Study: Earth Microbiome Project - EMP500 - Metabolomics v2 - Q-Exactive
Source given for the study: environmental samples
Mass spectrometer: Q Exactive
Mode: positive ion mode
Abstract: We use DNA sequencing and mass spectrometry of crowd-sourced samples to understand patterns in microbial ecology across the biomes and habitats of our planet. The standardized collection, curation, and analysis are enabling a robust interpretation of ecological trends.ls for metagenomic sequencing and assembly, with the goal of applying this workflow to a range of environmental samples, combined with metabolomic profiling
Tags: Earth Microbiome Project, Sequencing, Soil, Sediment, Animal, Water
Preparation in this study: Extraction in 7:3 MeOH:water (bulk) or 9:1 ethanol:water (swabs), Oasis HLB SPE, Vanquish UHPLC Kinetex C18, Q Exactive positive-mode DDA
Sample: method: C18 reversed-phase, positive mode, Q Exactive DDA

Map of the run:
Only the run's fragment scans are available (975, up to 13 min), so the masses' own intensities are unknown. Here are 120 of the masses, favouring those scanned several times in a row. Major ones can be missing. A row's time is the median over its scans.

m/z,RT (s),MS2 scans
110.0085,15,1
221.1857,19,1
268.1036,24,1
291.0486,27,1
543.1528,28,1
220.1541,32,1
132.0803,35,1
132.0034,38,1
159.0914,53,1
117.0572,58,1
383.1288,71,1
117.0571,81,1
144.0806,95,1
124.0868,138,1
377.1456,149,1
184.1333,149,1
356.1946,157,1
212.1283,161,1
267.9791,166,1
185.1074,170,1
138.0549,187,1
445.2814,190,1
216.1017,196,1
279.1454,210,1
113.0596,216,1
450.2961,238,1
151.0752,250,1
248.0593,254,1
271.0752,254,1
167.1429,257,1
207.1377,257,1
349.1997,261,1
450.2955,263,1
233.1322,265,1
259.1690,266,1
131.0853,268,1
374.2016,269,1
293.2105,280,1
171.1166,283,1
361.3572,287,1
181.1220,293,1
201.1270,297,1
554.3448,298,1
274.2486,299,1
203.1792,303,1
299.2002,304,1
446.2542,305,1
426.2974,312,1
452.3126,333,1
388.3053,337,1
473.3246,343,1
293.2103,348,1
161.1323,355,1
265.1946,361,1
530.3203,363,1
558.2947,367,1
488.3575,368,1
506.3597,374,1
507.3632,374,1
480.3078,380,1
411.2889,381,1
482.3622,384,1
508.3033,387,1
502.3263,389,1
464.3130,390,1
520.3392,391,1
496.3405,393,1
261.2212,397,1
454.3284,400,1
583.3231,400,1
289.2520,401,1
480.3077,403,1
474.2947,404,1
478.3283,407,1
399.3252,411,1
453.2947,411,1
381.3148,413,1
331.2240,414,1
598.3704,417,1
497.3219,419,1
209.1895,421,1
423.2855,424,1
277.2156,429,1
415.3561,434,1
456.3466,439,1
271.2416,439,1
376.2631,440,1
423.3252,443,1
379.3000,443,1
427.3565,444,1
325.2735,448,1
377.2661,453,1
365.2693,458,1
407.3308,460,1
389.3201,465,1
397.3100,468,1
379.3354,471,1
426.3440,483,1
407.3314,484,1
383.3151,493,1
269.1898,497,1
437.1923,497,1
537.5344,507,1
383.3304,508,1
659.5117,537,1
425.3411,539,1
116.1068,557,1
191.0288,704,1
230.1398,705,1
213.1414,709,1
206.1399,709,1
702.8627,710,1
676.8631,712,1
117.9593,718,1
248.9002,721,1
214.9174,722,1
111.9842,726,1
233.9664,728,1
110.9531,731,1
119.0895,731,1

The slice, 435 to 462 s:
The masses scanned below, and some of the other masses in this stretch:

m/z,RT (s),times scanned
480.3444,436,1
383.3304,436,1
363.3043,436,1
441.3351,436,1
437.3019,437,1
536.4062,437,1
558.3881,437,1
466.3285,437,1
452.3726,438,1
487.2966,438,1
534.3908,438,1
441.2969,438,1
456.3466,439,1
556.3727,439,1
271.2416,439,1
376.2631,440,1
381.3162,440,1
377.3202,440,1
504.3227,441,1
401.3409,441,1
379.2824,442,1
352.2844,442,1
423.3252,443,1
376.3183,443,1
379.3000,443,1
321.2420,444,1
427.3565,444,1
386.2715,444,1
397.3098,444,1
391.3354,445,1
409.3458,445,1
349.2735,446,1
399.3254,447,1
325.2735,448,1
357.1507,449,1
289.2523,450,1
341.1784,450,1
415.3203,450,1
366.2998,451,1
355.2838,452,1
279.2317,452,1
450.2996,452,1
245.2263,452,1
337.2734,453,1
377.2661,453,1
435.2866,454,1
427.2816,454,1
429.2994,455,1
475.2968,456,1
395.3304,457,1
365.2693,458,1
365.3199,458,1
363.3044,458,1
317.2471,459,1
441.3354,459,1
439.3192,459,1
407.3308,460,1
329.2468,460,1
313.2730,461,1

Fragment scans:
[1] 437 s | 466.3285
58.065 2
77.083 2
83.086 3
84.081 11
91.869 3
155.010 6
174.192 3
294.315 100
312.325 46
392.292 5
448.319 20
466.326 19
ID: C23H49NO6P+; most likely C23H48NO6P as [M+H]+. No structure assigned. Estimated probability 0.97. Likely class: Glycerophospholipids.
Peak assignments:
84.081: C5H10N+
155.010: C3H8O5P+
294.315: C20H40N+ loss of C3H9O6P
312.325: C20H42NO+ loss of C3H7O5P
392.292: C20H43NO4P+ loss of C3H6O2
448.319: C23H47NO5P+ loss of H2O
466.326: precursor

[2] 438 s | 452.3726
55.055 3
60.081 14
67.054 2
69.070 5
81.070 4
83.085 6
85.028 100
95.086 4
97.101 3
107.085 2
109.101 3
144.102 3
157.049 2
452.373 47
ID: The ion is C27H50NO4+. Estimated probability 1.00.
Peak assignments:
60.081: C3H10N+
69.070: C5H9+
83.085: C6H11+
85.028: C4H5O2+
95.086: C7H11+
452.373: precursor

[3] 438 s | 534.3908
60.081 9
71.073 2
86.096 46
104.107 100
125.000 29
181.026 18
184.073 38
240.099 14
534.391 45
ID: The ion is C28H57NO6P+. Estimated probability 0.99. Likely class: Glycerophospholipids.
Peak assignments:
60.081: C3H10N+
86.096: C5H12N+
104.107: C5H14NO+
125.000: C2H6O4P+
181.026: C5H10O5P+
184.073: C5H15NO4P+
240.099: C8H19NO5P+
534.391: precursor

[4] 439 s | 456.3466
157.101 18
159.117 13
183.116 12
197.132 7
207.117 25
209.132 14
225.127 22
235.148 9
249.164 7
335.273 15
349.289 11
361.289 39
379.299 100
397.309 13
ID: Tentative composition C29H46NO3+. This ion alone may not settle the call. Estimated probability 0.88.
Peak assignments:
157.101: C12H13+
159.117: C12H15+
183.116: C14H15+
197.132: C15H17+
207.117: C16H15+
209.132: C16H17+
225.127: C16H17O+
235.148: C18H19+
249.164: C19H21+
335.273: C25H35+ loss of C4H11NO3
349.289: C26H37+ loss of C3H9NO3
361.289: C27H37+
379.299: C27H39O+ loss of C2H7NO2
397.309: C27H41O2+ loss of C2H5NO

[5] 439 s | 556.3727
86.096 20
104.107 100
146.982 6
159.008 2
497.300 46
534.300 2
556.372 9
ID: Likely the lipid LPC O-20:2 (C28H56NO6P, [M+Na]+). Estimated probability 0.80.
Peak assignments:
86.096: C5H12N+
104.107: C5H14NO+
146.982: C2H5NaO4P+
497.300: C25H47NaO6P+ loss of C3H9N
556.372: precursor

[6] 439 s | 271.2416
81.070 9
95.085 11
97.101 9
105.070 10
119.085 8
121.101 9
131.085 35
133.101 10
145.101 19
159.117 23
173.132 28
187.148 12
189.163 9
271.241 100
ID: The ion is C20H31+. Estimated probability 1.00.
Peak assignments:
81.070: C6H9+ loss of C14H22
95.085: C7H11+ loss of C13H20
97.101: C7H13+ loss of C13H18
105.070: C8H9+ loss of C12H22
119.085: C9H11+ loss of C11H20
121.101: C9H13+ loss of C11H18
131.085: C10H11+ loss of C10H20
133.101: C10H13+ loss of C10H18
145.101: C11H13+ loss of C9H18
159.117: C12H15+ loss of C8H16
173.132: C13H17+ loss of C7H14
187.148: C14H19+ loss of C6H12
189.163: C14H21+ loss of C6H10
271.241: precursor

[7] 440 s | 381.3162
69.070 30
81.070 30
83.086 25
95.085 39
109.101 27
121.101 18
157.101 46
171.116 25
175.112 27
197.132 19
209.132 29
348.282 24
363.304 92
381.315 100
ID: The ion is C27H41O+. Estimated probability 1.00. Likely class: Steroids and steroid derivatives.
Ranked candidates for C27H44O3 [M+H-2H2O]+:
6% 1alpha,25-Dihydroxy-previtamin D3, CC1=C(C=CC2=CCCC3(C)C2CCC3C(C)CCCC(C)(C)O)CC(O)CC1O
5% CC(CCCC(C)(C)O)C1CCC2C3=CC=C4CC(O)CC(O)C4(C)C3CCC21C
89% not listed
Peak assignments:
69.070: C5H9+
81.070: C6H9+
83.086: C6H11+
95.085: C7H11+
109.101: C8H13+
121.101: C9H13+
157.101: C12H13+
171.116: C13H15+
175.112: C12H15O+
197.132: C15H17+ loss of C12H24O
209.132: C16H17+ loss of C11H24O
348.282: C26H36+•
363.304: C27H39+ loss of H2O
381.315: precursor

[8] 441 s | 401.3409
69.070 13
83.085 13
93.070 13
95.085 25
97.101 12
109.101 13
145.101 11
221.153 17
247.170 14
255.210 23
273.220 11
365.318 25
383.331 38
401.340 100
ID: The ion is C27H45O2+. Estimated probability 0.99. Likely class: Steroids and steroid derivatives.
Ranked candidates for C27H44O2 [M+H]+:
6% cholesta-5,7-dien-3beta,25-diol, CC(CCCC(C)(C)O)C1CCC2C3=CC=C4CC(O)CCC4(C)C3CCC21C
5% Colestolone, CC(C)CCCC(C)C1CC(=O)C2=C3CCC4CC(O)CCC4(C)C3CCC21C
89% not listed
Peak assignments:
69.070: C5H9+
83.085: C6H11+
93.070: C7H9+
95.085: C7H11+
97.101: C7H13+
109.101: C8H13+
145.101: C11H13+
221.153: C14H21O2+ loss of C13H24
247.170: C16H23O2+ loss of C11H22
255.210: C19H27+ loss of C8H18O2
273.220: C19H29O+ loss of C8H16O
383.331: C27H43O+ loss of H2O
401.340: precursor

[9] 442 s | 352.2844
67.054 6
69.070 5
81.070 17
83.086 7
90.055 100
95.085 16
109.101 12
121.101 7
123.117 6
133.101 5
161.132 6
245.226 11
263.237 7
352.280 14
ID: C21H37NO3, seen as [M+H]+: FA 18:2 amide of alanine. Compound class: N-acyl amide.
Peak assignments:
67.054: C5H7+
69.070: C5H9+
81.070: C6H9+
83.086: C6H11+
90.055: C3H8NO2+
95.085: C7H11+
109.101: C8H13+
121.101: C9H13+
123.117: C9H15+
133.101: C10H13+
161.132: C12H17+ loss of C9H21NO3
245.226: C18H29+ loss of C3H9NO3
263.237: C18H31O+ loss of C3H7NO2

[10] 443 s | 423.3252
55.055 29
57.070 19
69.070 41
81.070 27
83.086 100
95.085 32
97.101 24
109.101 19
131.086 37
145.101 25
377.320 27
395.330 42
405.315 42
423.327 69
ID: C29H43O2+; most likely C29H46O4 as [M+H-2H2O]+. No structure assigned. Estimated probability 0.77. Likely class: Steroids and steroid derivatives.
Peak assignments:
55.055: C4H7+
57.070: C4H9+
69.070: C5H9+
81.070: C6H9+
83.086: C6H11+
95.085: C7H11+
97.101: C7H13+
109.101: C8H13+
131.086: C10H11+
145.101: C11H13+
377.320: C28H41+ loss of CH2O2
395.330: C28H43O+ loss of CO
405.315: C29H41O+ loss of H2O
423.327: precursor

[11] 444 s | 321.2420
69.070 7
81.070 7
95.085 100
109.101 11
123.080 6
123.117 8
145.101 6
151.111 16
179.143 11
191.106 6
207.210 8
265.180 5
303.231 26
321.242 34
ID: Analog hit: FA 20:2;O | [M+H-H2O]+ | delta +13.9793 | +O -H2. Ion formula C20H33O3+. The link is tentative.
Peak assignments:
69.070: C5H9+
81.070: C6H9+
95.085: C7H11+
109.101: C8H13+
123.080: C8H11O+ loss of C12H22O2
123.117: C9H15+ loss of C11H18O3
145.101: C11H13+ loss of C9H20O3
151.111: C10H15O+ loss of C10H18O2
179.143: C12H19O+ loss of C8H14O2
191.106: C12H15O2+ loss of C8H18O
303.231: C20H31O2+ loss of H2O
321.242: precursor

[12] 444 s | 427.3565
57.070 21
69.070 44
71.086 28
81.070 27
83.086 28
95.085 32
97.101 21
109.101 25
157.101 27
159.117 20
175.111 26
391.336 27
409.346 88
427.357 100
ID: The ion is C29H47O2+. Estimated probability 0.99.
Peak assignments:
57.070: C4H9+
69.070: C5H9+
71.086: C5H11+
81.070: C6H9+
83.086: C6H11+
95.085: C7H11+
97.101: C7H13+
109.101: C8H13+
157.101: C12H13+
159.117: C12H15+
175.111: C12H15O+
391.336: C29H43+ loss of 2 H2O
409.346: C29H45O+ loss of H2O
427.357: precursor

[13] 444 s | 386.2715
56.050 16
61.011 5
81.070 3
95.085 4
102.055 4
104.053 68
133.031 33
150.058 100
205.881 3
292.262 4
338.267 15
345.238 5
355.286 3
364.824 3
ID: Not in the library, but it fragments like a known compound (CCCCCCCCCCCCCCCCCC(=O)NC(CCSC)C(=O)O) offset by -30.0470 = -C2H6. Likely C21H39NO3S, observed as [M+H]+.
Peak assignments:
56.050: C3H6N+
61.011: C2H5S+
81.070: C6H9+
95.085: C7H11+
102.055: C4H8NO2+
104.053: C4H10NS+
133.031: C5H9O2S+
150.058: C5H12NO2S+
292.262: C19H34NO+ loss of C2H6O2S

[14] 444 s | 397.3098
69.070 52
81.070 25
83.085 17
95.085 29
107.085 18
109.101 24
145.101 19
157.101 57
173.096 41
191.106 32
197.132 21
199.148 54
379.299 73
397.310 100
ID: The ion is C27H41O2+. Estimated probability 1.00.
Peak assignments:
69.070: C5H9+
81.070: C6H9+
83.085: C6H11+
95.085: C7H11+
107.085: C8H11+
109.101: C8H13+
145.101: C11H13+
157.101: C12H13+
173.096: C12H13O+
191.106: C12H15O2+
197.132: C15H17+
199.148: C15H19+ loss of C12H22O2
379.299: C27H39O+ loss of H2O
397.310: precursor

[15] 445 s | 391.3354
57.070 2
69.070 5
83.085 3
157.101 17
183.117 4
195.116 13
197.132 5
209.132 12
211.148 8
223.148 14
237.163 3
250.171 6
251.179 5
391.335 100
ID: Tentative composition C29H43+. Estimated probability 0.73.
Peak assignments:
57.070: C4H9+
69.070: C5H9+
83.085: C6H11+
157.101: C12H13+
183.117: C14H15+
195.116: C15H15+ loss of C14H28
197.132: C15H17+ loss of C14H26
209.132: C16H17+ loss of C13H26
211.148: C16H19+ loss of C13H24
223.148: C17H19+ loss of C12H24
237.163: C18H21+ loss of C11H22
250.171: C19H22+•
251.179: C19H23+ loss of C10H20
391.335: precursor

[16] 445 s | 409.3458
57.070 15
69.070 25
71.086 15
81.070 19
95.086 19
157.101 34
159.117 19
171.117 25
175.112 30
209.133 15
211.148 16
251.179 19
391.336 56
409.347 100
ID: The ion is C29H45O+. Estimated probability 1.00. Likely class: Steroids and steroid derivatives.
Peak assignments:
57.070: C4H9+
69.070: C5H9+
71.086: C5H11+
81.070: C6H9+
95.086: C7H11+
157.101: C12H13+
159.117: C12H15+
171.117: C13H15+
175.112: C12H15O+
209.133: C16H17+
211.148: C16H19+ loss of C13H26O
251.179: C19H23+ loss of C10H22O
391.336: C29H43+ loss of H2O
409.347: precursor

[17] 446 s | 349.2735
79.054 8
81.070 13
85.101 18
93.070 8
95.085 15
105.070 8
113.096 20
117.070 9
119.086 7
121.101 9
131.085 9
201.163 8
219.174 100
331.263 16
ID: Tentative composition C22H37O3+. Estimated probability 0.50.
Peak assignments:
79.054: C6H7+
81.070: C6H9+
85.101: C6H13+
93.070: C7H9+
95.085: C7H11+
105.070: C8H9+
113.096: C7H13O+
117.070: C9H9+
119.086: C9H11+
121.101: C9H13+
131.085: C10H11+
201.163: C15H21+ loss of C7H16O3
219.174: C15H23O+ loss of C7H14O2
331.263: C22H35O2+ loss of H2O

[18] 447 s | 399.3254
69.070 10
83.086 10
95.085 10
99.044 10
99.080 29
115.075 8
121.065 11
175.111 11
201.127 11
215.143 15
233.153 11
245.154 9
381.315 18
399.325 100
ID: The ion is C27H43O2+. Estimated probability 0.97. Likely class: Steroids and steroid derivatives.
Peak assignments:
69.070: C5H9+
83.086: C6H11+
95.085: C7H11+
99.044: C5H7O2+
99.080: C6H11O+
115.075: C6H11O2+
121.065: C8H9O+
175.111: C12H15O+
201.127: C14H17O+ loss of C13H26O
215.143: C15H19O+ loss of C12H24O
233.153: C15H21O2+ loss of C12H22
245.154: C16H21O2+ loss of C11H22
381.315: C27H41O+ loss of H2O
399.325: precursor

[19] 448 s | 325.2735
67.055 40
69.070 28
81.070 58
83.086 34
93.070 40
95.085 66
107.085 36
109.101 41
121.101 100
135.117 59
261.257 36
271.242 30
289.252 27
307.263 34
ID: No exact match. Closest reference: FA 20:3 ([M+H]+ 307.2632), shifted by +18.0106 (+H2O). Ion formula C20H37O3+. Reads as water added: a hydrated form, or a less dehydrated ion of the same compound. The link is tentative.
Peak assignments:
67.055: C5H7+
69.070: C5H9+
81.070: C6H9+
83.086: C6H11+
93.070: C7H9+
95.085: C7H11+
107.085: C8H11+
109.101: C8H13+
121.101: C9H13+
135.117: C10H15+ loss of C10H22O3
271.242: C20H31+ loss of 3 H2O
289.252: C20H33O+ loss of 2 H2O
307.263: C20H35O2+ loss of H2O

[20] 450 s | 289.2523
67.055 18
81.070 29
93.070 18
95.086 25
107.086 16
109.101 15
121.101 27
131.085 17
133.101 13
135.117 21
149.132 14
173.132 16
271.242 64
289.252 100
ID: The ion is C20H33O+. Estimated probability 1.00. Likely class: Fatty Acyls.
Peak assignments:
67.055: C5H7+
81.070: C6H9+
93.070: C7H9+ loss of C13H24O
95.086: C7H11+ loss of C13H22O
107.086: C8H11+ loss of C12H22O
109.101: C8H13+ loss of C12H20O
121.101: C9H13+ loss of C11H20O
131.085: C10H11+ loss of C10H22O
133.101: C10H13+ loss of C10H20O
135.117: C10H15+ loss of C10H18O
149.132: C11H17+ loss of C9H16O
173.132: C13H17+ loss of C7H16O
271.242: C20H31+ loss of H2O
289.252: precursor

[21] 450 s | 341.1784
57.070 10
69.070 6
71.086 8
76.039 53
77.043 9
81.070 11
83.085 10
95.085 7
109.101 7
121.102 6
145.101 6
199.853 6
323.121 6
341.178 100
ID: Low-mass fragments fit 145.101 C11H13+, 109.101 C8H13+, 95.085 C7H11+, 83.085 C6H11+, 81.070 C6H9+, 76.039 C2H6NO2+, 71.086 C5H11+, 69.070 C5H9+, 57.070 C4H9+. No confident formula. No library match.

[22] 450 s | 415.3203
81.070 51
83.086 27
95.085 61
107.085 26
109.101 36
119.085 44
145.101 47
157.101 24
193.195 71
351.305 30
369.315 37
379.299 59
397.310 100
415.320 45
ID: The ion is C27H43O3+. Estimated probability 0.98.
Peak assignments:
81.070: C6H9+
83.086: C6H11+
95.085: C7H11+
107.085: C8H11+
109.101: C8H13+
119.085: C9H11+
145.101: C11H13+
157.101: C12H13+
193.195: C14H25+
351.305: C26H39+ loss of CH2O2 + H2O
369.315: C26H41O+ loss of CH2O2
379.299: C27H39O+ loss of 2 H2O
397.310: C27H41O2+ loss of H2O
415.320: precursor

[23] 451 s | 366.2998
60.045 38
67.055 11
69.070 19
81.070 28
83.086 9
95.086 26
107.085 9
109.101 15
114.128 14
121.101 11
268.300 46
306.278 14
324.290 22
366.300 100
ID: The ion is C22H40NO3+. Estimated probability 0.98.
Peak assignments:
60.045: C2H6NO+
67.055: C5H7+
69.070: C5H9+
81.070: C6H9+
83.086: C6H11+
95.086: C7H11+
107.085: C8H11+
109.101: C8H13+
114.128: C7H16N+
121.101: C9H13+
268.300: C18H38N+ loss of C4H2O3
306.278: C20H36NO+ loss of C2H4O2
324.290: C20H38NO2+ loss of C2H2O
366.300: precursor

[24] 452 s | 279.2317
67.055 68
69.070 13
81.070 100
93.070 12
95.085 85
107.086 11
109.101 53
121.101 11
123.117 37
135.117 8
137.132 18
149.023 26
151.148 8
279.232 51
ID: The ion is C18H31O2+. Estimated probability 1.00.
Peak assignments:
67.055: C5H7+
69.070: C5H9+
81.070: C6H9+ loss of C12H22O2
93.070: C7H9+ loss of C11H22O2
95.085: C7H11+ loss of C11H20O2
107.086: C8H11+ loss of C10H20O2
109.101: C8H13+ loss of C10H18O2
121.101: C9H13+ loss of C9H18O2
123.117: C9H15+ loss of C9H16O2
135.117: C10H15+ loss of C8H16O2
137.132: C10H17+ loss of C8H14O2
151.148: C11H19+ loss of C7H12O2
279.232: precursor

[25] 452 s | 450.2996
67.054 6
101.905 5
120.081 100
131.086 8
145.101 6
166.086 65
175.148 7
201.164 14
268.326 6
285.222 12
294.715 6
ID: Tentatively the lipid FA 20:5 amide of phenylalanine (C29H39NO3, [M+H]+). Estimated probability 0.65.
Peak assignments:
67.054: C5H7+
120.081: C8H10N+
131.086: C10H11+
145.101: C11H13+
166.086: C9H12NO2+
175.148: C13H19+
201.164: C15H21+
285.222: C20H29O+ loss of C9H11NO2

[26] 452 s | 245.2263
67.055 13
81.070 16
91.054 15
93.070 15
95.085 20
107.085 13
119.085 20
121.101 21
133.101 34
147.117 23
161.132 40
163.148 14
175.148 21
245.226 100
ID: The ion is C18H29+. Estimated probability 1.00.
Peak assignments:
67.055: C5H7+ loss of C13H22
81.070: C6H9+ loss of C12H20
91.054: C7H7+ loss of C11H22
93.070: C7H9+ loss of C11H20
95.085: C7H11+ loss of C11H18
107.085: C8H11+ loss of C10H18
119.085: C9H11+ loss of C9H18
121.101: C9H13+ loss of C9H16
133.101: C10H13+ loss of C8H16
147.117: C11H15+ loss of C7H14
161.132: C12H17+ loss of C6H12
163.148: C12H19+ loss of C6H10
175.148: C13H19+ loss of C5H10
245.226: precursor

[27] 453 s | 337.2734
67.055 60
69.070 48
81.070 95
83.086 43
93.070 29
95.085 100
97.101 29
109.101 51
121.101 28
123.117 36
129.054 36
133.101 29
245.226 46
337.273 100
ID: The ion is C21H37O3+. Estimated probability 1.00.
Peak assignments:
67.055: C5H7+
69.070: C5H9+
81.070: C6H9+
83.086: C6H11+
93.070: C7H9+
95.085: C7H11+
97.101: C7H13+
109.101: C8H13+
121.101: C9H13+
123.117: C9H15+
129.054: C6H9O3+
133.101: C10H13+
245.226: C18H29+ loss of C3H8O3
337.273: precursor

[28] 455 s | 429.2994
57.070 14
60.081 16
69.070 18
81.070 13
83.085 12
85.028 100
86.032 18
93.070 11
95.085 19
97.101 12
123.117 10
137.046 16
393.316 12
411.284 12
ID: The ion is C27H41O4+. Estimated probability 1.00.
Ranked candidates for C27H40O4 [M+H]+:
12% CC(=O)OC1CC2C3(C)CCCC(C)(C)C3CCC2(C)C2CC=C(C=O)C(C=O)C12C
88% not listed
Peak assignments:
57.070: C4H9+
69.070: C5H9+
81.070: C6H9+
83.085: C6H11+
85.028: C4H5O2+
93.070: C7H9+
95.085: C7H11+
97.101: C7H13+
123.117: C9H15+

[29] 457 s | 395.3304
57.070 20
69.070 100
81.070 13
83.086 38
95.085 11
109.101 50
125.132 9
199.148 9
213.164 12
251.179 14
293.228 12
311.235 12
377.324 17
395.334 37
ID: The ion is C28H43O+. Estimated probability 1.00. Likely class: Steroids and steroid derivatives.
Peak assignments:
57.070: C4H9+
69.070: C5H9+
81.070: C6H9+
83.086: C6H11+
95.085: C7H11+
109.101: C8H13+
125.132: C9H17+
199.148: C15H19+ loss of C13H24O
213.164: C16H21+ loss of C12H22O
251.179: C19H23+ loss of C9H20O
395.334: precursor

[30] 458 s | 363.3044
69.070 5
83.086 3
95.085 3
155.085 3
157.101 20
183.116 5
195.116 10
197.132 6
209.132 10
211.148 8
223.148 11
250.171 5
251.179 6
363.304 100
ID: The ion is C27H39+. Estimated probability 0.91.
Peak assignments:
69.070: C5H9+
83.086: C6H11+
95.085: C7H11+
155.085: C12H11+
157.101: C12H13+
183.116: C14H15+ loss of C13H24
195.116: C15H15+ loss of C12H24
197.132: C15H17+ loss of C12H22
209.132: C16H17+ loss of C11H22
211.148: C16H19+ loss of C11H20
223.148: C17H19+ loss of C10H20
250.171: C19H22+•
251.179: C19H23+ loss of C8H16
363.304: precursor

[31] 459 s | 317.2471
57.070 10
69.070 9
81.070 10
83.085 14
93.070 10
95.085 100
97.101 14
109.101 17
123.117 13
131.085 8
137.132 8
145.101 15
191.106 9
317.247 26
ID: The ion is C21H33O2+. Estimated probability 0.99.
Peak assignments:
57.070: C4H9+
69.070: C5H9+
81.070: C6H9+
83.085: C6H11+
93.070: C7H9+
95.085: C7H11+
97.101: C7H13+
109.101: C8H13+
123.117: C9H15+ loss of C12H18O2
131.085: C10H11+ loss of C11H22O2
137.132: C10H17+ loss of C11H16O2
145.101: C11H13+ loss of C10H20O2
191.106: C12H15O2+ loss of C9H18
317.247: precursor

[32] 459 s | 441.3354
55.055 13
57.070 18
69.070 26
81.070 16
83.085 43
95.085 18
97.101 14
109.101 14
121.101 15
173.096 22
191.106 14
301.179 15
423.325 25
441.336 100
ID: The ion is C29H45O3+. Estimated probability 0.99. Likely class: Steroids and steroid derivatives.
Peak assignments:
55.055: C4H7+
57.070: C4H9+
69.070: C5H9+
81.070: C6H9+
83.085: C6H11+
95.085: C7H11+
97.101: C7H13+
109.101: C8H13+
121.101: C9H13+
173.096: C12H13O+
191.106: C12H15O2+
301.179: C19H25O3+ loss of C10H20
423.325: C29H43O2+ loss of H2O
441.336: precursor

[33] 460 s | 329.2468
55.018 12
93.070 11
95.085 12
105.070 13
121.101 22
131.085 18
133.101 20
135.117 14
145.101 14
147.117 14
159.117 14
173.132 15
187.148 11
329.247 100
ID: The ion is C22H33O2+. Estimated probability 1.00.
Peak assignments:
55.018: C3H3O+
93.070: C7H9+
95.085: C7H11+
105.070: C8H9+
121.101: C9H13+
131.085: C10H11+ loss of C12H22O2
133.101: C10H13+ loss of C12H20O2
135.117: C10H15+ loss of C12H18O2
145.101: C11H13+ loss of C11H20O2
147.117: C11H15+ loss of C11H18O2
159.117: C12H15+ loss of C10H18O2
173.132: C13H17+ loss of C9H16O2
187.148: C14H19+ loss of C8H14O2
329.247: precursor

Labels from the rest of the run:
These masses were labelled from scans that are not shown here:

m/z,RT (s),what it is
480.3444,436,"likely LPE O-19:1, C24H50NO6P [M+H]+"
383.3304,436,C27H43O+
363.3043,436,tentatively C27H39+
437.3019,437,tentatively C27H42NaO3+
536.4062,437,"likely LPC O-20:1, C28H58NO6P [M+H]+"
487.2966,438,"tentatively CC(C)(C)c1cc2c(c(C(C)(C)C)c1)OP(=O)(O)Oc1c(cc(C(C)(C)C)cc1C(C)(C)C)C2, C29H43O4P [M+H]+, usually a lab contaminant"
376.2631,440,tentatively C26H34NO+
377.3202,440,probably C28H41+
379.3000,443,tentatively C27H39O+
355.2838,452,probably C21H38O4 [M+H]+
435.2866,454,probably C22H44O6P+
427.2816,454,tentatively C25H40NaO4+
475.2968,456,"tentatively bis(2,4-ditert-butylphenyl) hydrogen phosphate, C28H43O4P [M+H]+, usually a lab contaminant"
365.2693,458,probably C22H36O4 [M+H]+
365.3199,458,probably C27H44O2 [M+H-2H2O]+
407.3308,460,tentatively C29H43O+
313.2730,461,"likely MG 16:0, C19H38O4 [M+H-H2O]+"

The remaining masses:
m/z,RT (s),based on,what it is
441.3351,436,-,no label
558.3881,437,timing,probably [M+Na]+ of the molecule that gives 536.4062 (likely LPC O-20:1)
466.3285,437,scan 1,probably C23H48NO6P [M+H]+
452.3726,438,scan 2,C27H50NO4+
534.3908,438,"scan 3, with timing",probably [M+H]+ of the molecule that gives 556.3727 (likely LPC O-20:2)
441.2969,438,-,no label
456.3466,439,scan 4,tentatively C29H46NO3+
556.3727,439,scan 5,"likely LPC O-20:2, C28H56NO6P [M+Na]+"
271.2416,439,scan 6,C20H31+
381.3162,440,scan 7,C27H41O+
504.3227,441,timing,"probably [M+NH4]+ of the molecule that gives 487.2966 (C29H43O4P), usually a lab contaminant"
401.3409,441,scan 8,C27H45O2+
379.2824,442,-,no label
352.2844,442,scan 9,"putatively FA 18:2 amide of alanine, C21H37NO3 [M+H]+"
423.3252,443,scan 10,probably C29H46O4 [M+H-2H2O]+
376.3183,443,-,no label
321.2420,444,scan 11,C20H33O3+
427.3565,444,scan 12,C29H47O2+
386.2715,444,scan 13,probably C21H39NO3S [M+H]+
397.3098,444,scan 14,C27H41O2+
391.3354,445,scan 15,tentatively C29H43+
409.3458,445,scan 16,C29H45O+
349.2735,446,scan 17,tentatively C22H37O3+
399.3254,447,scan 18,C27H43O2+
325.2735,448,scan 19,C20H37O3+
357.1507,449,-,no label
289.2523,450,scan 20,C20H33O+
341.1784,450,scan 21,no label
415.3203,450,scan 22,C27H43O3+
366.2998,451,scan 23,C22H40NO3+
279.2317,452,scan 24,C18H31O2+
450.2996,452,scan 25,"tentatively FA 20:5 amide of phenylalanine, C29H39NO3 [M+H]+"
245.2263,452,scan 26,C18H29+
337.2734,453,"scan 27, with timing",probably [M+H-H2O]+ of the molecule that gives 355.2838 (C21H38O4)
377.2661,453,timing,probably [M+Na]+ of the molecule that gives 355.2838 (C21H38O4)
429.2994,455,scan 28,C27H41O4+
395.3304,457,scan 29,C28H43O+
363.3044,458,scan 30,C27H39+
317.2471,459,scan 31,C21H33O2+
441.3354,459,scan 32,C29H45O3+
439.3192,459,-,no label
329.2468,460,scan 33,C22H33O2+

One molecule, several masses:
- At 437 s, 2 masses probably come from one molecule, likely LPC O-20:1 (C28H58NO6P): 536.4062 [M+H]+ and 558.3881 [M+Na]+.
- At 438 s, 2 masses probably come from one molecule, tentatively CC(C)(C)c1cc2c(c(C(C)(C)C)c1)OP(=O)(O)Oc1c(cc(C(C)(C)C)cc1C(C)(C)C)C2 (C29H43O4P), usually a lab contaminant: 487.2966 [M+H]+ and 504.3227 [M+NH4]+.
- At 439 s, 2 masses probably come from one molecule, likely LPC O-20:2 (C28H56NO6P): 556.3727 [M+Na]+ and 534.3908 [M+H]+.
- At 452 s, 3 masses probably come from one molecule, C21H38O4: 355.2838 [M+H]+, 377.2661 [M+Na]+ and 337.2734 [M+H-H2O]+.